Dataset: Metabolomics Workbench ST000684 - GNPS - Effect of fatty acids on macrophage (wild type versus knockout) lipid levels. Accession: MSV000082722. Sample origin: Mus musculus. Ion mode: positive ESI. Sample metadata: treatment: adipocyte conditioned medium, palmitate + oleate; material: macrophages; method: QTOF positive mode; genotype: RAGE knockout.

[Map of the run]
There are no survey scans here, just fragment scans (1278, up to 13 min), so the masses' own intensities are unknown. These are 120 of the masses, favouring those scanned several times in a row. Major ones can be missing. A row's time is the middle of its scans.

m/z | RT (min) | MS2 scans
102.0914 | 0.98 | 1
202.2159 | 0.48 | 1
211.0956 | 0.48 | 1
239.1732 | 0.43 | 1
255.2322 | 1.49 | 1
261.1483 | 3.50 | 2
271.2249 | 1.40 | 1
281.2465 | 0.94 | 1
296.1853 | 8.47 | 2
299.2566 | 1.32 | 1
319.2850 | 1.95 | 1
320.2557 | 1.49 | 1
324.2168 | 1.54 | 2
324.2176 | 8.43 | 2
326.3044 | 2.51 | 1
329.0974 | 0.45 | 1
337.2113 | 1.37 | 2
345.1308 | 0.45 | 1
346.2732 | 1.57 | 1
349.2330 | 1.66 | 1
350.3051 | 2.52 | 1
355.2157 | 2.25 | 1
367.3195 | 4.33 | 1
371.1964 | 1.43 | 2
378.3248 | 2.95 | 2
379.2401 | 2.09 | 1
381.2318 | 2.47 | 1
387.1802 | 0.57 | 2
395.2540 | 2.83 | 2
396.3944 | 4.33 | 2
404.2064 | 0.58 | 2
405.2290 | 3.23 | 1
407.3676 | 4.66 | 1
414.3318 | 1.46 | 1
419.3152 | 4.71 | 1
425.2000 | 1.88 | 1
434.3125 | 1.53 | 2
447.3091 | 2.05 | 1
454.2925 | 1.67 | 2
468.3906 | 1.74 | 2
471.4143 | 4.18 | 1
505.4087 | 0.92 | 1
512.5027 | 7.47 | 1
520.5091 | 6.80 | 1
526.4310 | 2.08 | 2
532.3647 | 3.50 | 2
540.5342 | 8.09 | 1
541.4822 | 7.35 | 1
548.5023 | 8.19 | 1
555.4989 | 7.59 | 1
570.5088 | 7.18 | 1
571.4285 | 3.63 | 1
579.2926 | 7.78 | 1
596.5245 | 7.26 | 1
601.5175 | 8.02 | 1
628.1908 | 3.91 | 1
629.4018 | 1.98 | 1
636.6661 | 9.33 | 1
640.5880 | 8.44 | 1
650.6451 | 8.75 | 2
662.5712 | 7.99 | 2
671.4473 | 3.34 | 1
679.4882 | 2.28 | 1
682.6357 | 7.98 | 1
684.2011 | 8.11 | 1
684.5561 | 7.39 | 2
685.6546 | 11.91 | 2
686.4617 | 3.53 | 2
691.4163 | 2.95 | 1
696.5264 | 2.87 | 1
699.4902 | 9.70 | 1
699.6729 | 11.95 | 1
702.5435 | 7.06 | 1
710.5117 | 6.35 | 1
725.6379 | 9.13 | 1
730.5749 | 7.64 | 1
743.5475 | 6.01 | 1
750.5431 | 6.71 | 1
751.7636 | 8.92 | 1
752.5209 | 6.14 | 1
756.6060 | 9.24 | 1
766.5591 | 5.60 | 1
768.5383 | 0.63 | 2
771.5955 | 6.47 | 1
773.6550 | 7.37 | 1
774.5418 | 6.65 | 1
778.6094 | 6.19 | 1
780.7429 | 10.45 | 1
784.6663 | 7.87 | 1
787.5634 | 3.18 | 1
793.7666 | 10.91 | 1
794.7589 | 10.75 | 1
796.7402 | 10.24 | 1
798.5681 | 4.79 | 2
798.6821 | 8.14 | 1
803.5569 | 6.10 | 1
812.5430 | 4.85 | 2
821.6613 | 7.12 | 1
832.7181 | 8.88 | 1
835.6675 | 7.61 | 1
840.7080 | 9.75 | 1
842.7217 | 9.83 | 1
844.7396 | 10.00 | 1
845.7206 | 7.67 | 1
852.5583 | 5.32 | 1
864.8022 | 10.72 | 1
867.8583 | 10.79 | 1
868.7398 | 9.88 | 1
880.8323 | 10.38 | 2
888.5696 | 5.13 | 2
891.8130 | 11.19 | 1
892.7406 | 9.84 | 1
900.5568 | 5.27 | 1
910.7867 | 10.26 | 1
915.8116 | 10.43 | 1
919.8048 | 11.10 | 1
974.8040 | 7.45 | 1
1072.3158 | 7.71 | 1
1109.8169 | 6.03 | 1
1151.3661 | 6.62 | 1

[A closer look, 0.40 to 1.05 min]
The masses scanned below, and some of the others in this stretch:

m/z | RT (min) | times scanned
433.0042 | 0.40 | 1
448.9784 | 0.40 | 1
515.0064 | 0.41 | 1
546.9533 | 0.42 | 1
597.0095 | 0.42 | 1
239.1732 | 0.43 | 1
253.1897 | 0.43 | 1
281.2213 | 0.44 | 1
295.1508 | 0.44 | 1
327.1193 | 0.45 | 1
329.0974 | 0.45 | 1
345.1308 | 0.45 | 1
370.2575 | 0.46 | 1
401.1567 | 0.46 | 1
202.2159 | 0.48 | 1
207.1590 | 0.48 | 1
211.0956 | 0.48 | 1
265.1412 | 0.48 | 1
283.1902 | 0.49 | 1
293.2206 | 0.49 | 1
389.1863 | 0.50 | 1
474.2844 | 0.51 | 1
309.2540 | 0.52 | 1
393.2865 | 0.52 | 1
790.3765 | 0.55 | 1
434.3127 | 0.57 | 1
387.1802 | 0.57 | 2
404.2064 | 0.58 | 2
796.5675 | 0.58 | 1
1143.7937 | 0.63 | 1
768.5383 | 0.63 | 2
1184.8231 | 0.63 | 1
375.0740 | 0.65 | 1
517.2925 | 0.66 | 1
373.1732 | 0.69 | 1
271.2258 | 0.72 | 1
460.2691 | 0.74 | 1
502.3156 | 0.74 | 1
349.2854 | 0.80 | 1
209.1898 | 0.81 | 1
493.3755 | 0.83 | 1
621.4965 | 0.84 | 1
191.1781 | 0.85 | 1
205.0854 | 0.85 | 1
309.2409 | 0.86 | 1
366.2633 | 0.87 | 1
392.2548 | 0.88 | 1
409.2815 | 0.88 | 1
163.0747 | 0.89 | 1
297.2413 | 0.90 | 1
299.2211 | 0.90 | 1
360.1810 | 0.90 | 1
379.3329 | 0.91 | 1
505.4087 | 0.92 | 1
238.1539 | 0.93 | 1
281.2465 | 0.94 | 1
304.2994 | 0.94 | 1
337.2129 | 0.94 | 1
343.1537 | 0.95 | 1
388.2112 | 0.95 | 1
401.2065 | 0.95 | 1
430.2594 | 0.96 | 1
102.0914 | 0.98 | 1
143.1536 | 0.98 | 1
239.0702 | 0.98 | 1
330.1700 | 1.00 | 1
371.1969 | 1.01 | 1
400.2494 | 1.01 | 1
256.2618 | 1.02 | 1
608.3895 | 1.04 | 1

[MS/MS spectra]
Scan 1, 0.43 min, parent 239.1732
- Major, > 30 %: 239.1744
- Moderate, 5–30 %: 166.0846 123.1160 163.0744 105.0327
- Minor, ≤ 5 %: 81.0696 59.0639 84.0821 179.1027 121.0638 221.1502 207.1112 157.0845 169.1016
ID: Low-mass fragments fit 123.1160 C9H15+, 81.0696 C6H9+.

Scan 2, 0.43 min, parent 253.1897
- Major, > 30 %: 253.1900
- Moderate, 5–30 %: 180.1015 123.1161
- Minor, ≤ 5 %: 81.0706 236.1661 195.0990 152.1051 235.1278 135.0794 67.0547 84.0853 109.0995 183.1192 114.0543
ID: C14H25N2O2+; most likely C14H24N2O2 as [M+H]+. No structure assigned. A better scan would help confirm this.
Peak assignments: 253.1900 = C14H25N2O2+ (precursor); 180.1015 = C10H14NO2+ (C4H11N lost); 135.0794 = C9H11O+; 123.1161 = C9H15+; 114.0543 = C5H8NO2+; 81.0706 = C6H9+; 67.0547 = C5H7+
Structure candidates for C14H24N2O2 [M+H]+, most likely first: 28% CC1CC(=O)N(C2CC(C)(C)NC(C)(C)C2)C1=O; 12% 1-(2,2,6,6-tetramethylpiperidin-4-yl)piperidine-2,6-dione, CC1(C)CC(N2C(=O)CCCC2=O)CC(C)(C)N1; 60% other

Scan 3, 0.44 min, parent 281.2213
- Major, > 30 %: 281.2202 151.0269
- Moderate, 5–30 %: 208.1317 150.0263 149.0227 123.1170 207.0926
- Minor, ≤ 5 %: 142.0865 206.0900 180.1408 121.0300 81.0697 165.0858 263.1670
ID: Low-mass fragments fit 142.0865 C7H12NO2+, 123.1170 C9H15+, 81.0697 C6H9+.

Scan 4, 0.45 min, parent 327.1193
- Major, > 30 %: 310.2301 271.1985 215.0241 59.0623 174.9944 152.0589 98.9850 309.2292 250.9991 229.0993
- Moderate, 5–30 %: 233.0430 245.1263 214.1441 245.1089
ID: Unknown.

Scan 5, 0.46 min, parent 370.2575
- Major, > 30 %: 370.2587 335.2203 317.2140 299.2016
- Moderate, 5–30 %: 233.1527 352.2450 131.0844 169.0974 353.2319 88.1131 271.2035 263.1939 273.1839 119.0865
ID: Losses from the precursor: H2O to 352.2450, H2O + NH3 to 335.2203.

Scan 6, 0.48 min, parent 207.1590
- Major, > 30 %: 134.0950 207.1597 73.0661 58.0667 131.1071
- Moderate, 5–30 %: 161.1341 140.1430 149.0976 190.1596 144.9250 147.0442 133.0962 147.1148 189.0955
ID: Tentative composition C10H23O4+. This ion alone may not settle the call.

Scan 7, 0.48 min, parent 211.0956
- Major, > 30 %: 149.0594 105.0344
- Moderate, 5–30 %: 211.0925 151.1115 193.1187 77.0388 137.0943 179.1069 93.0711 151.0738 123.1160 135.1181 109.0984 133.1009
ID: C11H15O4+; most likely C11H14O4 as [M+H]+. No structure assigned. A better scan would help confirm this.
Peak assignments: 149.0594 = C9H9O2+ (C2H6O2 lost); 133.1009 = C10H13+ (CH2O4 lost); 123.1160 = C9H15+ (C2O4 lost); 77.0388 = C6H5+
Structure candidates for C11H14O4 [M+H]+, most likely first: 33% 2-(2-Hydroxyethoxy)ethyl benzoate, O=C(OCCOCCO)c1ccccc1; 19% 2-(methoxymethoxy)ethyl benzoate, COCOCCOC(=O)c1ccccc1; 48% other

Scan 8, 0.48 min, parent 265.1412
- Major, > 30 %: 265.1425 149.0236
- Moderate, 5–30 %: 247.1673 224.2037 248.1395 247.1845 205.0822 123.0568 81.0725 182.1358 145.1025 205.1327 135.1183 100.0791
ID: Unknown.

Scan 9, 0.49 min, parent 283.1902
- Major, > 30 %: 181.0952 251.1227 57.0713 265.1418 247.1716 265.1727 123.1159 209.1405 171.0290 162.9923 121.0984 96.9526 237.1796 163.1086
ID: Tentative composition C16H27O4+.

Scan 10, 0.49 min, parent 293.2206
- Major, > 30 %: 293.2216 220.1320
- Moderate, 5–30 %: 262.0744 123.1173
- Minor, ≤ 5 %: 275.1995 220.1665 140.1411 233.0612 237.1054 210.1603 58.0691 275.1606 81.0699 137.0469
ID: Low-mass fragments fit 123.1173 C9H15+, 81.0699 C6H9+.

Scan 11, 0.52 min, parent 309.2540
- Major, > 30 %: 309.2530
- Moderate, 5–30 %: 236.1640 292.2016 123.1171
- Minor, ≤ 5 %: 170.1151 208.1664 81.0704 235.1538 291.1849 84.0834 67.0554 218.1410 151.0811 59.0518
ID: C18H33N2O2+; most likely C18H32N2O2 as [M+H]+. No structure assigned. A better scan would help confirm this.
Peak assignments: 309.2530 = C18H33N2O2+ (precursor); 236.1640 = C14H22NO2+ (C4H11N lost); 123.1171 = C9H15+; 81.0704 = C6H9+

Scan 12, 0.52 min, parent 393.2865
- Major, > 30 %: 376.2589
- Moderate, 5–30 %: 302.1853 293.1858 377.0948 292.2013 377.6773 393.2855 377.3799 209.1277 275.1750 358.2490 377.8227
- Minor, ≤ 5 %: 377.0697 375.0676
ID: [M+NH4]+ of C21H33N3O3; best candidate, uncertain: CC(C)(C)C(=O)Nc1cc(NC(=O)C(C)(C)C)cc(NC(=O)C(C)(C)C)c1. Class: Benzene and substituted derivatives.
Peak assignments: 393.2855 = C21H37N4O3+ (precursor); 376.2589 = C21H34N3O3+ (NH3 lost); 358.2490 = C21H32N3O2+ (H2O + NH3 lost); 293.1858 = C16H25N2O3+; 292.2013 = C16H26N3O2+; 275.1750 = C16H23N2O2+; 209.1277 = C11H17N2O2+
Structure candidates for C21H33N3O3 [M+NH4]+, most likely first: 62% CC(C)(C)C(=O)Nc1cc(NC(=O)C(C)(C)C)cc(NC(=O)C(C)(C)C)c1; 5% N-[3,5-bis(2-methylbutanoylamino)phenyl]-2-methylbutanamide, CCC(C)C(=O)Nc1cc(NC(=O)C(C)CC)cc(NC(=O)C(C)CC)c1; 33% other

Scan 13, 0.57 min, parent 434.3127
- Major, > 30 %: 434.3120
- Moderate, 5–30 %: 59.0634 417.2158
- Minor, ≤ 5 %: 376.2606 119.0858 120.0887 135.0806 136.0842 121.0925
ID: Tentative composition C23H40N5O3+. This ion alone may not settle the call.

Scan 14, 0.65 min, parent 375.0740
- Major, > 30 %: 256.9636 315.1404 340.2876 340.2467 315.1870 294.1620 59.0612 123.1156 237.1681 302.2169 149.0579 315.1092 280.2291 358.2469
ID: No confident match or formula.

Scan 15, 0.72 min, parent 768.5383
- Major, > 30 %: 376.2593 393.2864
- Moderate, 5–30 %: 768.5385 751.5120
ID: [2M+NH4]+ of C21H33N3O3; best candidate, uncertain: CC(C)(C)C(=O)Nc1cc(NC(=O)C(C)(C)C)cc(NC(=O)C(C)(C)C)c1. This ion alone may not settle the call.
Peak assignments: 768.5385 = C42H70N7O6+ (precursor); 751.5120 = C42H67N6O6+ (NH3 lost); 393.2864 = C21H37N4O3+; 376.2593 = C21H34N3O3+

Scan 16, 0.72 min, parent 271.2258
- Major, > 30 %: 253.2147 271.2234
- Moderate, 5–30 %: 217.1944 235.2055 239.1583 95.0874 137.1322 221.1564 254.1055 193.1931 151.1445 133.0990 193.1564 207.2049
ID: Tentative composition C16H31O3+. A better scan would help confirm this.
Peak assignments: 271.2234 = C16H31O3+ (precursor); 253.2147 = C16H29O2+ (H2O lost); 235.2055 = C16H27O+ (2 H2O lost); 217.1944 = C16H25+ (3 H2O lost); 137.1322 = C10H17+

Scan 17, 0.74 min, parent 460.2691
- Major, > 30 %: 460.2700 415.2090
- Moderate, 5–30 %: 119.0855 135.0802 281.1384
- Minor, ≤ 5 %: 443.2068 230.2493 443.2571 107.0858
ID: Tentative composition C26H38NO6+.
Peak assignments: 460.2700 = C26H38NO6+ (precursor); 415.2090 = C24H31O6+ (C2H7N lost); 281.1384 = C15H21O5+; 135.0802 = C9H11O+; 119.0855 = C9H11+

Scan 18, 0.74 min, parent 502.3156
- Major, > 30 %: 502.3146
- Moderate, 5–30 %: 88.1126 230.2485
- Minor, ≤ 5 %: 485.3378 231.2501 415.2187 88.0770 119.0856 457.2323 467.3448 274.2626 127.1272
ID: Low-mass fragments fit 88.1126 C5H14N+. Candidate ion formulas, none certain: C29H44NO6+ 0.41.

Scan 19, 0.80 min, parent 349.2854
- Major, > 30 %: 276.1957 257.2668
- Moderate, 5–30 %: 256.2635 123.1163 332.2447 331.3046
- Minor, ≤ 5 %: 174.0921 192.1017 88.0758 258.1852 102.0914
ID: Tentative composition C21H37N2O2+.
Peak assignments: 276.1957 = C17H26NO2+ (C4H11N lost); 256.2635 = C16H34NO+ (C5H3NO lost); 123.1163 = C9H15+

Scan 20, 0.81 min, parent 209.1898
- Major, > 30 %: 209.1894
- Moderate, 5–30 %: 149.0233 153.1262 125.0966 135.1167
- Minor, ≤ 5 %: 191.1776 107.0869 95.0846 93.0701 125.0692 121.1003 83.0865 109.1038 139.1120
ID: The ion is C14H25O+. A better scan would help confirm this.

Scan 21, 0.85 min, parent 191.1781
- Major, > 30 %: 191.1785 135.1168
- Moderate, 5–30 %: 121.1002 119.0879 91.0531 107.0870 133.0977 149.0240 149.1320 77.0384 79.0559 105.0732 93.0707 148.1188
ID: Losses from the precursor: C3H6 to 149.1320. Low-mass fragments fit 149.1320 C11H17+, 135.1168 C10H15+, 77.0384 C6H5+.

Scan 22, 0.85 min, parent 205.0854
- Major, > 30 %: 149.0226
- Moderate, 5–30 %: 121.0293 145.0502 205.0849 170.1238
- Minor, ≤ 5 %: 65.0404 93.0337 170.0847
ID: [M+H-H2O]+ of C12H14O4; best candidate, uncertain: Monobutyl phthalate, CCCCOC(=O)c1ccccc1C(=O)O. Class: Benzene and substituted derivatives. A better scan would help confirm this.
Peak assignments: 205.0849 = C12H13O3+ (precursor); 149.0226 = C8H5O3+ (C4H8 lost); 121.0293 = C7H5O2+ (C5H8O lost)
Structure candidates for C12H14O4 [M+H-H2O]+, most likely first: 53% Monobutyl phthalate, CCCCOC(=O)c1ccccc1C(=O)O; 47% other

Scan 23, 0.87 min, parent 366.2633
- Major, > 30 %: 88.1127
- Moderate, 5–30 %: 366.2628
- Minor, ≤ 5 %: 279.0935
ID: Tentative composition C21H36NO4+.
Peak assignments: 366.2628 = C21H36NO4+ (precursor); 88.1127 = C5H14N+
Structure candidates for C21H35NO4 [M+H]+, most likely first: 5% CCCCCCCCCCCCNC(Cc1ccc(O)c(O)c1)C(=O)O; 95% other

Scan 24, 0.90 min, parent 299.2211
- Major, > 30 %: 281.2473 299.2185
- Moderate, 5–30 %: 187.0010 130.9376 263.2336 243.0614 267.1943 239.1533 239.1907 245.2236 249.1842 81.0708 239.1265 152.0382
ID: Losses from the precursor: CH4O to 267.1943.

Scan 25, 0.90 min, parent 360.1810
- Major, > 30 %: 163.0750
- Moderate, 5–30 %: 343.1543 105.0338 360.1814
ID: [M+NH4]+ of C20H22O5; a weak lead is Di(propylene glycol) dibenzoate, CC(COCC(C)OC(=O)c1ccccc1)OC(=O)c1ccccc1 or something close to it.
Peak assignments: 360.1814 = C20H26NO5+ (precursor); 343.1543 = C20H23O5+ (NH3 lost); 163.0750 = C10H11O2+; 105.0338 = C7H5O+
Structure candidates for C20H22O5 [M+NH4]+, most likely first: 40% Di(propylene glycol) dibenzoate, CC(COCC(C)OC(=O)c1ccccc1)OC(=O)c1ccccc1; 8% 3-(3-benzoyloxypropoxy)propyl benzoate, O=C(OCCCOCCCOC(=O)c1ccccc1)c1ccccc1; 4% 2-(2-benzoyloxypropoxy)propyl benzoate, CC(COC(=O)c1ccccc1)OCC(C)OC(=O)c1ccccc1; 3% 2-(1-benzoyloxypropan-2-yloxy)propyl benzoate, CC(COC(=O)c1ccccc1)OC(C)COC(=O)c1ccccc1; 45% other

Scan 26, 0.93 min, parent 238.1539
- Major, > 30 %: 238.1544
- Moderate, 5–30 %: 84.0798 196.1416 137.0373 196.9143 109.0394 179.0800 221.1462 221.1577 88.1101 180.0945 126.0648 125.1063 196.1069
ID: Losses from the precursor: C3H6 to 196.1069, C3H9N to 179.0800. Low-mass fragments fit 109.0394 C5H5N2O+.

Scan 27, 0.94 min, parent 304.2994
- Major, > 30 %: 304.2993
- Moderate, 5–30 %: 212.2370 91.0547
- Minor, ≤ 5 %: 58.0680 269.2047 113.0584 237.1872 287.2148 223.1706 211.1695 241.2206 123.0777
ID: The ion is C21H38N+. Class: Benzene and substituted derivatives. A better scan would help confirm this.
Peak assignments: 304.2993 = C21H38N+ (precursor); 212.2370 = C14H30N+ (C7H8 lost); 91.0547 = C7H7+

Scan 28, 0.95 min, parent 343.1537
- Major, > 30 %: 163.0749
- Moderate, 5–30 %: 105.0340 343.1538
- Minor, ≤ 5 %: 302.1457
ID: Appears at about the same time as scan 25, and together they fit one molecule, C20H22O5, as [M+NH4]+ there and [M+H]+ here. [M+H]+ of C20H22O5; best candidate, uncertain: Di(propylene glycol) dibenzoate, CC(COCC(C)OC(=O)c1ccccc1)OC(=O)c1ccccc1.
Peak assignments: 343.1538 = C20H23O5+ (precursor); 163.0749 = C10H11O2+; 105.0340 = C7H5O+
Structure candidates for C20H22O5 [M+H]+, most likely first: 69% Di(propylene glycol) dibenzoate, CC(COCC(C)OC(=O)c1ccccc1)OC(=O)c1ccccc1; 9% 2-(2-benzoyloxypropoxy)propyl benzoate, CC(COC(=O)c1ccccc1)OCC(C)OC(=O)c1ccccc1; 8% 3-(3-benzoyloxypropoxy)propyl benzoate, O=C(OCCCOCCCOC(=O)c1ccccc1)c1ccccc1; 8% 2-(1-benzoyloxypropan-2-yloxy)propyl benzoate, CC(COC(=O)c1ccccc1)OC(C)COC(=O)c1ccccc1; 6% other

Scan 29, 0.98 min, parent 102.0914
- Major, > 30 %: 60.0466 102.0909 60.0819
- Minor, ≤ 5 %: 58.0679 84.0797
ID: Tentative composition C5H12NO+.

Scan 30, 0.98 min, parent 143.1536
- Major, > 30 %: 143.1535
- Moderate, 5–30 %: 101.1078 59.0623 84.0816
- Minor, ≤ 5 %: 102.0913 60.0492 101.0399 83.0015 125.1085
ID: Low-mass fragments fit 101.1078 C5H13N2+.

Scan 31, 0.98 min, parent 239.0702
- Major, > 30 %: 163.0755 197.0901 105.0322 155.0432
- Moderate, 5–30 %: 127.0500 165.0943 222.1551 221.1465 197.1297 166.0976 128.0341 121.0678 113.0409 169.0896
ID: Tentative composition C15H11O3+.

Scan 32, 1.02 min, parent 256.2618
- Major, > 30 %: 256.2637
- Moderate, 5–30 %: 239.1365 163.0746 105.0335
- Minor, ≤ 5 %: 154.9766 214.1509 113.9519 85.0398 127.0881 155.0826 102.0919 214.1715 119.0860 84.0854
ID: No annotation.

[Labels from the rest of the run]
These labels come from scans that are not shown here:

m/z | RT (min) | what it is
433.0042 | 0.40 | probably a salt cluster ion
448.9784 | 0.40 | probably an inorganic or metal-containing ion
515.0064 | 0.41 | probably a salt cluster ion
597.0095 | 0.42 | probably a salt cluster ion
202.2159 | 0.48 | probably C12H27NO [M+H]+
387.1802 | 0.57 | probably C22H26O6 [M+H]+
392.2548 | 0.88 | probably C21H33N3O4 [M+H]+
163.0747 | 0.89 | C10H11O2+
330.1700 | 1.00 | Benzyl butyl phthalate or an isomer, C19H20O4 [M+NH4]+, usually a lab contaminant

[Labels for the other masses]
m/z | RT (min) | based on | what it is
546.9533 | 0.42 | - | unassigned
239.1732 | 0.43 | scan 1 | unassigned
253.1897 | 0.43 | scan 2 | probably C14H24N2O2 [M+H]+
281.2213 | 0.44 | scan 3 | unassigned
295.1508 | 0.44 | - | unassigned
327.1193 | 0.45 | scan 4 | unassigned
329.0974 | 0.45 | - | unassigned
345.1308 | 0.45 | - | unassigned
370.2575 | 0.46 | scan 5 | unassigned
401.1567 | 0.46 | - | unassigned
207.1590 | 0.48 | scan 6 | tentatively C10H23O4+
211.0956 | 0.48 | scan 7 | probably C11H14O4 [M+H]+
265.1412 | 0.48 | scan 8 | unassigned
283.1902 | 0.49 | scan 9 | tentatively C16H27O4+
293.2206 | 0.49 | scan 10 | unassigned
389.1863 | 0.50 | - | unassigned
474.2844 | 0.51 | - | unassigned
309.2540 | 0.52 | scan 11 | probably C18H32N2O2 [M+H]+
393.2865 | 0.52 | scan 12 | tentatively CC(C)(C)C(=O)Nc1cc(NC(=O)C(C)(C)C)cc(NC(=O)C(C)(C)C)c1, C21H33N3O3 [M+NH4]+, usually a lab contaminant
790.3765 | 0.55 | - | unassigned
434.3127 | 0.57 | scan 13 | tentatively C23H40N5O3+
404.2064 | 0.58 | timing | probably [M+NH4]+ of the molecule that gives 387.1802 (C22H26O6)
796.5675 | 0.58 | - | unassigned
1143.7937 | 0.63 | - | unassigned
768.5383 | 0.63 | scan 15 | tentatively CC(C)(C)C(=O)Nc1cc(NC(=O)C(C)(C)C)cc(NC(=O)C(C)(C)C)c1, C21H33N3O3 [2M+NH4]+, usually a lab contaminant
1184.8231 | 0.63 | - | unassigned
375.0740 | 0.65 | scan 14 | unassigned
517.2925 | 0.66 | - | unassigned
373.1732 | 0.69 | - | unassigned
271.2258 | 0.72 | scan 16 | tentatively C16H31O3+
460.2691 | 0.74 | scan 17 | tentatively C26H38NO6+
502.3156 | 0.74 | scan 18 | unassigned
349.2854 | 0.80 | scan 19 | tentatively C21H37N2O2+
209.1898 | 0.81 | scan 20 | probably C14H25O+
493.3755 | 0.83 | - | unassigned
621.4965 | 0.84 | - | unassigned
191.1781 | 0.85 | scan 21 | unassigned
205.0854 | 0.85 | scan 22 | tentatively Monobutyl phthalate, C12H14O4 [M+H-H2O]+, usually a lab contaminant
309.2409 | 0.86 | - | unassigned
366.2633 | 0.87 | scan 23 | tentatively C21H36NO4+
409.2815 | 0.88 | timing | probably [M+NH4]+ of the molecule that gives 392.2548 (C21H33N3O4)
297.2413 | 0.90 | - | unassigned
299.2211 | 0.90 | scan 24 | unassigned
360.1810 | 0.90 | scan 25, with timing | probably [M+NH4]+ of the molecule that gives 343.1537 (tentatively Di(propylene glycol) dibenzoate), usually a lab contaminant
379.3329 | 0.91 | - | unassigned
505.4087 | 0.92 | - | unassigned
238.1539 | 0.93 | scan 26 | unassigned
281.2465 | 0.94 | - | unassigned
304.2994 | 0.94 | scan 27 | probably C21H38N+
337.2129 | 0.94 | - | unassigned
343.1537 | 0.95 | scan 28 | tentatively Di(propylene glycol) dibenzoate, C20H22O5 [M+H]+, usually a lab contaminant
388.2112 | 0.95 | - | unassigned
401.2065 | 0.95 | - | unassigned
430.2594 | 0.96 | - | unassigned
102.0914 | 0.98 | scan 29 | tentatively C5H12NO+
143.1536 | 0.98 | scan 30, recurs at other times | unassigned (perhaps background, or a peak's tail)
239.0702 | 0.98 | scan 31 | tentatively C15H11O3+
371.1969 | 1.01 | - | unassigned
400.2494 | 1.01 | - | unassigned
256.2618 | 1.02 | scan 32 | unassigned
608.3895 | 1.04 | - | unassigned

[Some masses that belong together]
- At 0.57 min, 2 masses probably come from one molecule, C22H26O6: 387.1802 [M+H]+ and 404.2064 [M+NH4]+.
- At 0.88 min, 2 masses probably come from one molecule, C21H33N3O4: 392.2548 [M+H]+ and 409.2815 [M+NH4]+.
- At 0.95 min, 2 masses probably come from one molecule, tentatively Di(propylene glycol) dibenzoate (C20H22O5), usually a lab contaminant: 343.1537 [M+H]+ and 360.1810 [M+NH4]+.